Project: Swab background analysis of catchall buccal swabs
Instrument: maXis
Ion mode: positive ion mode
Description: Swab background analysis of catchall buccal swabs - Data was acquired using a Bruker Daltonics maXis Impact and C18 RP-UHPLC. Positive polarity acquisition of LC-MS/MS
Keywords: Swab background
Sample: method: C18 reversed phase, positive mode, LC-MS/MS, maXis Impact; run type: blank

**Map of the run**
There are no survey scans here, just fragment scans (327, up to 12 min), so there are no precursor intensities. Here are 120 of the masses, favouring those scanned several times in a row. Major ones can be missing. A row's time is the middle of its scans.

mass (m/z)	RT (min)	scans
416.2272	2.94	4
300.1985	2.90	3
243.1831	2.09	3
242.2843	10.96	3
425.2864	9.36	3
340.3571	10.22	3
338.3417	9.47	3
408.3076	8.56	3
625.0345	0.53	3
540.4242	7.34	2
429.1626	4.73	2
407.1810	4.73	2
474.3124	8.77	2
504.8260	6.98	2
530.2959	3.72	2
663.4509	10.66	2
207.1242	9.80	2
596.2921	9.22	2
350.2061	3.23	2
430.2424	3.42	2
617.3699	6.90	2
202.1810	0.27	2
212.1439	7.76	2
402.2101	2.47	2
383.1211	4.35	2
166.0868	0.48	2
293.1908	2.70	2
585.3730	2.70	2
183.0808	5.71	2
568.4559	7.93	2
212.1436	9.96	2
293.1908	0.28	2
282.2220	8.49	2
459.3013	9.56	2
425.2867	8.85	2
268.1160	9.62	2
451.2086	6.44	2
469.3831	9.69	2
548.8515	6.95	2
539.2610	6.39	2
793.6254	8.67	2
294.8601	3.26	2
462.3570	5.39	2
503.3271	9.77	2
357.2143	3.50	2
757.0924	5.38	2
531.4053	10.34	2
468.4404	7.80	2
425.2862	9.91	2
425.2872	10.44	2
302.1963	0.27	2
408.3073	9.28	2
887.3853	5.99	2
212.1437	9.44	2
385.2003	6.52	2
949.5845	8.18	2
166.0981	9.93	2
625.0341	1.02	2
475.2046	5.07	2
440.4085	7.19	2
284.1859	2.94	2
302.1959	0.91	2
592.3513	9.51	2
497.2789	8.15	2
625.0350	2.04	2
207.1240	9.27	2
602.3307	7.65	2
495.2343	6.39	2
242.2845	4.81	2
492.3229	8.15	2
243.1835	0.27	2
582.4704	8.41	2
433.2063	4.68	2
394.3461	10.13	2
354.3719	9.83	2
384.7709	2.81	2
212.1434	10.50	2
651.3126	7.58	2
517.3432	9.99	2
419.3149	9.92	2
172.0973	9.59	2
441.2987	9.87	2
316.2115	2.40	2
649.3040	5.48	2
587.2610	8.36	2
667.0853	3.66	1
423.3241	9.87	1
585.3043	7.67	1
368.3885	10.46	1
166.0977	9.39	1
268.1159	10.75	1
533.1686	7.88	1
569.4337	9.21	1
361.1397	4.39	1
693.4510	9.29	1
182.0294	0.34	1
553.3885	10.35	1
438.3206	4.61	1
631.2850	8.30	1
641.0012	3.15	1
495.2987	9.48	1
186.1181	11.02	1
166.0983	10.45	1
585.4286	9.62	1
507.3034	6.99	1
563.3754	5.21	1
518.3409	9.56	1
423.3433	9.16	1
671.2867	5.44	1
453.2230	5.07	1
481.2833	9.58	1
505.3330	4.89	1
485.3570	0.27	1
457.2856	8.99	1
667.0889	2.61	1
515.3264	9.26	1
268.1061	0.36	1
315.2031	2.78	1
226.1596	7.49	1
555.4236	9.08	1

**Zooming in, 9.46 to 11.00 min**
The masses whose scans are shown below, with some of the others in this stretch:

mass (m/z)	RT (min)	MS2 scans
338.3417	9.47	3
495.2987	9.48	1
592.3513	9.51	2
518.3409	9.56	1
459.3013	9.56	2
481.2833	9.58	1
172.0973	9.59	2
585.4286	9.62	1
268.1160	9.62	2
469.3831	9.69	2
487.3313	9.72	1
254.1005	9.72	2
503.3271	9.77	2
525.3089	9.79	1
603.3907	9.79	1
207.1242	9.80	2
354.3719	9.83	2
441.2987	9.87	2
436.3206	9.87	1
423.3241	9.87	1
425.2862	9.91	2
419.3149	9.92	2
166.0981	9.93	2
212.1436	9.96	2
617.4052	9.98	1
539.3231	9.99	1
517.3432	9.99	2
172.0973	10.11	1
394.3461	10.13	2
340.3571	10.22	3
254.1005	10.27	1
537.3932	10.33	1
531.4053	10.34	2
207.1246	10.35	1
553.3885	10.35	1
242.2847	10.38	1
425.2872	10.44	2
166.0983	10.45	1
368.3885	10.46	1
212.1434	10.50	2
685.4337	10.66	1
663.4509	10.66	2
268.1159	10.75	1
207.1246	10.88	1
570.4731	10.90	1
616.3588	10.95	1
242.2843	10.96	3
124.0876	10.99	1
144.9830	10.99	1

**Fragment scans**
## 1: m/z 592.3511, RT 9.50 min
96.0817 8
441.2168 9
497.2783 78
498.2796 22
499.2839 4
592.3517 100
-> Tentative formulas, best first: C29H56NO7P2+ 0.10. By mass alone: 96.0817 C6H10N+.

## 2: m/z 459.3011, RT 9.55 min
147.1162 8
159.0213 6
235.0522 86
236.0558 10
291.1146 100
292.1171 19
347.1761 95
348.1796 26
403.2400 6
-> C28H44O3P+; most likely C28H43O3P as [M+H]+. No structure assigned. Likely class: Benzene and substituted derivatives.
Structure candidates for C28H43O3P [M+H]+, most likely first:
  bis(2,4-ditert-butylphenyl) hydrogen phosphite, CC(C)(C)c1ccc(OP(O)Oc2ccc(C(C)(C)C)cc2C(C)(C)C)c(C(C)(C)C)c1: 0.49
  bis(3,5-ditert-butylphenyl) hydrogen phosphite, CC(C)(C)c1cc(OP(O)Oc2cc(C(C)(C)C)cc(C(C)(C)C)c2)cc(C(C)(C)C)c1: 0.03
  bis(3,4-ditert-butylphenyl) hydrogen phosphite, CC(C)(C)c1ccc(OP(O)Oc2ccc(C(C)(C)C)c(C(C)(C)C)c2)cc1C(C)(C)C: 0.03
  not listed: 0.45

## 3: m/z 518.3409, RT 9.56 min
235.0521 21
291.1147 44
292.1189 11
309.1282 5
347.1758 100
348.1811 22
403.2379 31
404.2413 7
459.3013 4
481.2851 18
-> Assigned ions: 459.3013 C28H44O3P+, 403.2379 C24H36O3P+, 347.1758 C20H28O3P+, 309.1282 C16H22O4P+, 291.1147 C16H20O3P+. C30H49NO4P+; most likely C30H45O4P as [M+NH4]+. No structure assigned.
Structure candidates for C30H45O4P [M+NH4]+, most likely first:
  CC(=O)OP(Oc1ccc(C(C)(C)C)cc1C(C)(C)C)Oc1ccc(C(C)(C)C)cc1C(C)(C)C (in silico): 0.20
  not listed: 0.80

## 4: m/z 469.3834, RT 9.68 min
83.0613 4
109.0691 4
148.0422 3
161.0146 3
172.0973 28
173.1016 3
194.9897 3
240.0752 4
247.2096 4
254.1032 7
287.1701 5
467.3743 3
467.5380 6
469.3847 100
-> By mass alone: 83.0613 C4H7N2+.

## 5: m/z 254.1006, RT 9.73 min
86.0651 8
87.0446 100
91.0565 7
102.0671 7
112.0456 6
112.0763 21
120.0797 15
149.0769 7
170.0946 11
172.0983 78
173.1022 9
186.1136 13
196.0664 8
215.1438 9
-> Tentative formulas, best first: C12H16NO5+ 0.38. By mass alone: 87.0446 C4H7O2+.

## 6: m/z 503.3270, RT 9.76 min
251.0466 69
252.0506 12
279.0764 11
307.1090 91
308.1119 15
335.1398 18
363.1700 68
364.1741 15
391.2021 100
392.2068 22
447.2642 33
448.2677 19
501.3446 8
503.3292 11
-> Tentatively bis(2,4-ditert-butylphenyl) ethyl phosphate, CCOP(=O)(Oc1ccc(C(C)(C)C)cc1C(C)(C)C)Oc1ccc(C(C)(C)C)cc1C(C)(C)C (C30H47O4P, [M+H]+). Likely class: Organic phosphoric acids and derivatives. A better scan would help confirm this.
Structure candidates for C30H47O4P [M+H]+, most likely first:
  bis(2,4-ditert-butylphenyl) ethyl phosphate, CCOP(=O)(Oc1ccc(C(C)(C)C)cc1C(C)(C)C)Oc1ccc(C(C)(C)C)cc1C(C)(C)C: 0.60
  not listed: 0.40

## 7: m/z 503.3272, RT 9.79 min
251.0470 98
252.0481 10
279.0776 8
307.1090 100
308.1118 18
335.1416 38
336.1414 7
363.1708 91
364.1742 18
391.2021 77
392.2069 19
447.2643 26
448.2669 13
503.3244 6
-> Fragments: 447.2643 C26H40O4P+, 391.2021 C22H32O4P+, 363.1708 C20H28O4P+, 335.1416 C18H24O4P+, 307.1090 C16H20O4P+, 279.0776 C14H16O4P+. Tentatively bis(2,4-ditert-butylphenyl) ethyl phosphate, CCOP(=O)(Oc1ccc(C(C)(C)C)cc1C(C)(C)C)Oc1ccc(C(C)(C)C)cc1C(C)(C)C (C30H47O4P, [M+H]+). Likely class: Organic phosphoric acids and derivatives.
Structure candidates for C30H47O4P [M+H]+, most likely first:
  bis(2,4-ditert-butylphenyl) ethyl phosphate, CCOP(=O)(Oc1ccc(C(C)(C)C)cc1C(C)(C)C)Oc1ccc(C(C)(C)C)cc1C(C)(C)C: 0.60
  not listed: 0.40

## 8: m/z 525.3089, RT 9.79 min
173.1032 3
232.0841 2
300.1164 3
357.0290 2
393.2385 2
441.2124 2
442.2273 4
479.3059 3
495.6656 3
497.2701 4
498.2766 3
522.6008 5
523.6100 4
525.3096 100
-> Appears at about the same time as scan 6, and together they fit one molecule, C30H47O4P, as [M+H]+ there and [M+Na]+ here. So this ion is probably C30H47NaO4P+.

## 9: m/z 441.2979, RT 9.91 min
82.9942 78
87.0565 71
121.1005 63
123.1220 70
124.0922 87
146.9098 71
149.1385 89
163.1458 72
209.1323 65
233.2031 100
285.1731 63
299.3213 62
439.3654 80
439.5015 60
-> Ion formula probably C26H42NaO4+. This ion alone may not settle the call. Some main peaks are unassigned, so the spectrum may be mixed.

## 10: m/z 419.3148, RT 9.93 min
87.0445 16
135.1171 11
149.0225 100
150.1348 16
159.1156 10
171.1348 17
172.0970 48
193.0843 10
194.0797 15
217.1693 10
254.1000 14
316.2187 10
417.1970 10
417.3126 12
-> Ion formula probably C26H43O4+.

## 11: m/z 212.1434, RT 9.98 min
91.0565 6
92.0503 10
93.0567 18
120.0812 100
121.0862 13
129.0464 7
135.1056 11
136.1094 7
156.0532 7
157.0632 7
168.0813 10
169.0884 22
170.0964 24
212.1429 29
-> Assigned product ions: 170.0964 C12H12N+, 168.0813 C12H10N+, 120.0812 C8H10N+, 92.0503 C6H6N+. C15H18N+; most likely C15H17N as [M+H]+. No structure assigned. Likely class: Benzene and substituted derivatives.
Structure candidates for C15H17N [M+H]+, most likely first:
  N-phenyl-4-propan-2-ylaniline, CC(C)c1ccc(Nc2ccccc2)cc1: 0.32
  N-phenyl-3-propan-2-ylaniline, CC(C)c1cccc(Nc2ccccc2)c1: 0.03
  not listed: 0.65

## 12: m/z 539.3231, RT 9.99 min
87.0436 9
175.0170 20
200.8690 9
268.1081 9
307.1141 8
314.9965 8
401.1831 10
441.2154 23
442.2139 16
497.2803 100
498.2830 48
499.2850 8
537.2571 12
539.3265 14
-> C31H49NaO4P+; most likely C31H49O4P as [M+Na]+. No structure assigned. Likely class: Organic phosphoric acids and derivatives. This ion alone may not settle the call.

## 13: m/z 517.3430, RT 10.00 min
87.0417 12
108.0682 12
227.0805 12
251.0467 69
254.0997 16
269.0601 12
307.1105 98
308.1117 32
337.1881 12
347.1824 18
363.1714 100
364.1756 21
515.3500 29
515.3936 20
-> Appears at about the same time as scan 12, and the two masses fit one molecule, C31H49O4P, as [M+Na]+ there and [M+H]+ here. So this ion is probably C31H50O4P+.
Structure candidates for C31H49O4P [M+H]+, most likely first:
  CC(C)OP(=O)(Oc1ccc(C(C)(C)C)cc1C(C)(C)C)Oc1ccc(C(C)(C)C)cc1C(C)(C)C (in silico): 0.13
  CCCOP(=O)(Oc1ccc(C(C)(C)C)cc1C(C)(C)C)Oc1ccc(C(C)(C)C)cc1C(C)(C)C (in silico): 0.06
  not listed: 0.81

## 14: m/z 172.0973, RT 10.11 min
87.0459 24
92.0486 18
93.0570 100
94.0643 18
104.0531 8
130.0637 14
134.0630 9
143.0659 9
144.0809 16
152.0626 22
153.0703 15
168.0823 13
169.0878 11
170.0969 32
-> Assigned product ions: 94.0643 C6H8N+, 92.0486 C6H6N+, 87.0459 C4H7O2+. Ion formula probably C8H14NO3+.

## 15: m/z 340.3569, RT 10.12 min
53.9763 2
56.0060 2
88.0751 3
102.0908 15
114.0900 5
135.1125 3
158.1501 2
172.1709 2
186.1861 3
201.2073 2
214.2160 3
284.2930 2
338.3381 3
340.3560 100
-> Assigned product ions: 214.2160 C13H28NO+, 186.1861 C11H24NO+, 114.0900 C6H12NO+, 102.0908 C5H12NO+. Ion formula probably C22H46NO+.
Structure candidates for C22H45NO [M+H]+, most likely first:
  Docosanamide, CCCCCCCCCCCCCCCCCCCCCC(N)=O: 0.20
  N,N-dimethylicosanamide, CCCCCCCCCCCCCCCCCCCC(=O)N(C)C: 0.04
  N-propylnonadecanamide, CCCCCCCCCCCCCCCCCCC(=O)NCCC: 0.04
  not listed: 0.72

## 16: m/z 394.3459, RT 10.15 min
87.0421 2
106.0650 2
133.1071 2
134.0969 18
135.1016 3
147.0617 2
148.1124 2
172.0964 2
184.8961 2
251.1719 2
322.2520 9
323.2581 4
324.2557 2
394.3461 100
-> Tentatively DODPA, CC(C)(C)CC(C)(C)c1ccc(Nc2ccc(C(C)(C)CC(C)(C)C)cc2)cc1 (C28H43N, [M+H]+). Likely class: Benzene and substituted derivatives.
Structure candidates for C28H43N [M+H]+, most likely first:
  DODPA, CC(C)(C)CC(C)(C)c1ccc(Nc2ccc(C(C)(C)CC(C)(C)C)cc2)cc1: 0.56
  CCC(C)CC(C)(C)c1ccc(Nc2ccc(C(C)(C)CC(C)(C)C)cc2)cc1: 0.06
  not listed: 0.38

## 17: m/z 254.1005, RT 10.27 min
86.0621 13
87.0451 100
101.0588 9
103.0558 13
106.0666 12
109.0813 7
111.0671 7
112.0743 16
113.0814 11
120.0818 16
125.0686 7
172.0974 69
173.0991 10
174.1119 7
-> Ion formula probably C10H17NNaO5+. This ion alone may not settle the call.

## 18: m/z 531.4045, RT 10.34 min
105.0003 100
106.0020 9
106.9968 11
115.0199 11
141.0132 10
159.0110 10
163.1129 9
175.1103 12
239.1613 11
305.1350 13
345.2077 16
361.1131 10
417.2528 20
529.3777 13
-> Assigned ions: 345.2077 C18H33O4S+, 175.1103 C12H15O+, 163.1129 C11H15O+, 159.0110 C6H7O3S+, 115.0199 C5H7OS+, 105.0003 C3H5O2S+. Tentatively Didodecyl 3,3'-sulphinylbispropionate, CCCCCCCCCCCCOC(=O)CC[S+]([O-])CCC(=O)OCCCCCCCCCCCC or a related isomer (C30H58O5S, [M+H]+).

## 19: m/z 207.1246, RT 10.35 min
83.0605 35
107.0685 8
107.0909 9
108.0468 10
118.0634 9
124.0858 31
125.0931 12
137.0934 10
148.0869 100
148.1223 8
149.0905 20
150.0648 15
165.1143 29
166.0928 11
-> Ion formula probably C10H15N4O+. A better scan would help confirm this.

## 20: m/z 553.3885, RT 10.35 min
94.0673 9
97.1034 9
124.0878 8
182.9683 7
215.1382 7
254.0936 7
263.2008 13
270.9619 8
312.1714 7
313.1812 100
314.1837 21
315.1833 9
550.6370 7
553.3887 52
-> Comes out with scan 18, and the two masses fit one molecule, C30H58O5S, as [M+H]+ there and [M+Na]+ here. That would make the ion C30H58NaO5S+.
Structure candidates for C30H58O5S [M+Na]+, most likely first:
  Didodecyl 3,3'-sulphinylbispropionate, CCCCCCCCCCCCOC(=O)CC[S+]([O-])CCC(=O)OCCCCCCCCCCCC: 0.24
  not listed: 0.76

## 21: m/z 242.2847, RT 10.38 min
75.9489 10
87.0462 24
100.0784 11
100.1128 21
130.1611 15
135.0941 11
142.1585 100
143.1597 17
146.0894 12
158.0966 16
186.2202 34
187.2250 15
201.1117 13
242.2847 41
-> Fragments: 186.2202 C12H28N+, 142.1585 C9H20N+, 130.1611 C8H20N+, 100.1128 C6H14N+. Tentatively Tetrabutylammonium, CCCC[N+](CCCC)(CCCC)CCCC (C16H36N, [M]+). Likely class: Organonitrogen compounds.
Structure candidates for C16H36N [M]+, most likely first:
  Tetrabutylammonium, CCCC[N+](CCCC)(CCCC)CCCC: 0.58
  tributyl(2-methylpropyl)azanium, CCCC[N+](CCCC)(CCCC)CC(C)C: 0.06
  dibutyl-ethyl-hexylazanium, CCCCCC[N+](CC)(CCCC)CCCC: 0.04
  dibutyl-bis(2-methylpropyl)azanium, CCCC[N+](CCCC)(CC(C)C)CC(C)C: 0.04
  not listed: 0.28

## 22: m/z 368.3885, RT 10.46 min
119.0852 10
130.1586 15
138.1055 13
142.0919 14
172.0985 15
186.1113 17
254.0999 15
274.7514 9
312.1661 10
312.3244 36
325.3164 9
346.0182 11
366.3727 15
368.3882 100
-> Precursor loses C4H8 to 312.3244. By mass alone: 130.1586 C8H20N+.

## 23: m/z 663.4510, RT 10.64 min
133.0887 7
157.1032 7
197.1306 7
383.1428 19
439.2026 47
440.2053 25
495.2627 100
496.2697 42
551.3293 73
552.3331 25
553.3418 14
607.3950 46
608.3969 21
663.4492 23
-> Assigned ions: 551.3293 C34H48O4P+, 495.2627 C30H40O4P+. Formula C42H63O4P, ion [M+H]+. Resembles Tris(2,4-di-tert-butylphenyl)phosphate (CC(C)(C)c1ccc(OP(=O)(Oc2ccc(C(C)(C)C)cc2C(C)(C)C)Oc2ccc(C(C)(C)C)cc2C(C)(C)C)c(C(C)(C)C)c1) but not peak for peak; possibly an isomer. Compound class: Organic phosphoric acids and derivatives.

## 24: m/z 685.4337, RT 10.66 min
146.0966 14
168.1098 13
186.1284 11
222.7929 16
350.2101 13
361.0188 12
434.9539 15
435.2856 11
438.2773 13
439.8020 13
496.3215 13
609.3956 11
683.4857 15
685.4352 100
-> Elutes with scan 23, and the two masses fit one molecule, C42H63O4P, as [M+H]+ there and [M+Na]+ here. The ion is then C42H63NaO4P+.

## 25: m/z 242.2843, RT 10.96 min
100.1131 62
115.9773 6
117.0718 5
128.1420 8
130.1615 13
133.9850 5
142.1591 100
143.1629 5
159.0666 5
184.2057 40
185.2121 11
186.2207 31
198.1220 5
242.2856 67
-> Assigned ions: 186.2207 C12H28N+, 184.2057 C12H26N+, 142.1591 C9H20N+, 128.1420 C8H18N+, 100.1131 C6H14N+. [M]+ of C16H36N: Tetrabutylammonium, CCCC[N+](CCCC)(CCCC)CCCC, or an isomer much like it. Likely class: Organonitrogen compounds.
Structure candidates for C16H36N [M]+, most likely first:
  Tetrabutylammonium, CCCC[N+](CCCC)(CCCC)CCCC: 0.46
  not listed: 0.54

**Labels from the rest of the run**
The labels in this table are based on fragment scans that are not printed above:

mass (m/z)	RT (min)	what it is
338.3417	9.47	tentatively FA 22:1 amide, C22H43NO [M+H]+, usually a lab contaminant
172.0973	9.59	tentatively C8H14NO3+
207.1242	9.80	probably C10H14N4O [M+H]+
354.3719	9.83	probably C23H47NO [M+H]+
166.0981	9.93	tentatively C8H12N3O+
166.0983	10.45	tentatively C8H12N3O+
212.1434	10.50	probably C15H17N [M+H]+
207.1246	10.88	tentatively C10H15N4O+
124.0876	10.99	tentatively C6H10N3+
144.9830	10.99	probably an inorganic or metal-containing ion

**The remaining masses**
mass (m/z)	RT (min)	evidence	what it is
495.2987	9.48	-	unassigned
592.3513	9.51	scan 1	unassigned
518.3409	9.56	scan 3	probably C30H45O4P [M+NH4]+
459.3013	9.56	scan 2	probably C28H43O3P [M+H]+
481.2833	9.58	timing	probably [M+Na]+ of the molecule that gives 459.3013 (C28H43O3P)
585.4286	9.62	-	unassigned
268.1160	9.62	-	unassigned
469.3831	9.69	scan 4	unassigned
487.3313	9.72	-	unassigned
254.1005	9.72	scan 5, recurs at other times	unassigned (perhaps background, or a peak's tail)
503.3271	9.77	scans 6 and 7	tentatively bis(2,4-ditert-butylphenyl) ethyl phosphate, C30H47O4P [M+H]+, usually a lab contaminant
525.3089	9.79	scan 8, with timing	probably [M+Na]+ of the molecule that gives 503.3271 (tentatively bis(2,4-ditert-butylphenyl) ethyl phosphate), usually a lab contaminant
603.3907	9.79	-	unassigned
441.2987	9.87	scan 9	tentatively C26H42NaO4+ (the spectrum may be mixed)
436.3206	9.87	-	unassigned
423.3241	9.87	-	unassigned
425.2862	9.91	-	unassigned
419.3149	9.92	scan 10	tentatively C26H43O4+
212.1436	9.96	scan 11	probably C15H17N [M+H]+
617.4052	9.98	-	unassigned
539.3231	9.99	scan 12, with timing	probably [M+Na]+ of the molecule that gives 517.3432 (C31H49O4P)
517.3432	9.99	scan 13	probably C31H49O4P [M+H]+
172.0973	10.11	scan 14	tentatively C8H14NO3+
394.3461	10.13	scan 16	tentatively DODPA, C28H43N [M+H]+, usually a lab contaminant
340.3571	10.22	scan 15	tentatively C22H46NO+
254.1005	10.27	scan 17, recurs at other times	tentatively C10H17NNaO5+ (perhaps background, or a peak's tail)
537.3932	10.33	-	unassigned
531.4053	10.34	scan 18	tentatively Didodecyl 3,3'-sulphinylbispropionate or an isomer, C30H58O5S [M+H]+, usually a lab contaminant
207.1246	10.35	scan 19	tentatively C10H15N4O+
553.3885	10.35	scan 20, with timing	probably [M+Na]+ of the molecule that gives 531.4053 (tentatively Didodecyl 3,3'-sulphinylbispropionate or an isomer), usually a lab contaminant
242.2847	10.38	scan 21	tentatively Tetrabutylammonium, C16H36N [M]+, usually a lab contaminant
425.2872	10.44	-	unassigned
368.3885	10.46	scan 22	unassigned
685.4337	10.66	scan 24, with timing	probably [M+Na]+ of the molecule that gives 663.4509 (tentatively Tris(2,4-di-tert-butylphenyl)phosphate or an isomer), usually a lab contaminant
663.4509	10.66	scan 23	tentatively Tris(2,4-di-tert-butylphenyl)phosphate or an isomer, C42H63O4P [M+H]+, usually a lab contaminant
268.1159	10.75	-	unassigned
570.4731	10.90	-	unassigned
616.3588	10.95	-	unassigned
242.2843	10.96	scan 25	Tetrabutylammonium or an isomer, C16H36N [M]+, usually a lab contaminant

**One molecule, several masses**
- At 9.56 min, 2 masses probably come from one molecule, C28H43O3P: 459.3013 [M+H]+ and 481.2833 [M+Na]+.
- At 9.77 min, 2 masses probably come from one molecule, tentatively bis(2,4-ditert-butylphenyl) ethyl phosphate (C30H47O4P), usually a lab contaminant: 503.3271 [M+H]+ and 525.3089 [M+Na]+.
- At 9.99 min, 2 masses probably come from one molecule, C31H49O4P: 517.3432 [M+H]+ and 539.3231 [M+Na]+.
- At 10.34 min, 2 masses probably come from one molecule, tentatively Didodecyl 3,3'-sulphinylbispropionate or an isomer (C30H58O5S), usually a lab contaminant: 531.4053 [M+H]+ and 553.3885 [M+Na]+.
- At 10.66 min, 2 masses probably come from one molecule, tentatively Tris(2,4-di-tert-butylphenyl)phosphate or an isomer (C42H63O4P), usually a lab contaminant: 663.4509 [M+H]+ and 685.4337 [M+Na]+.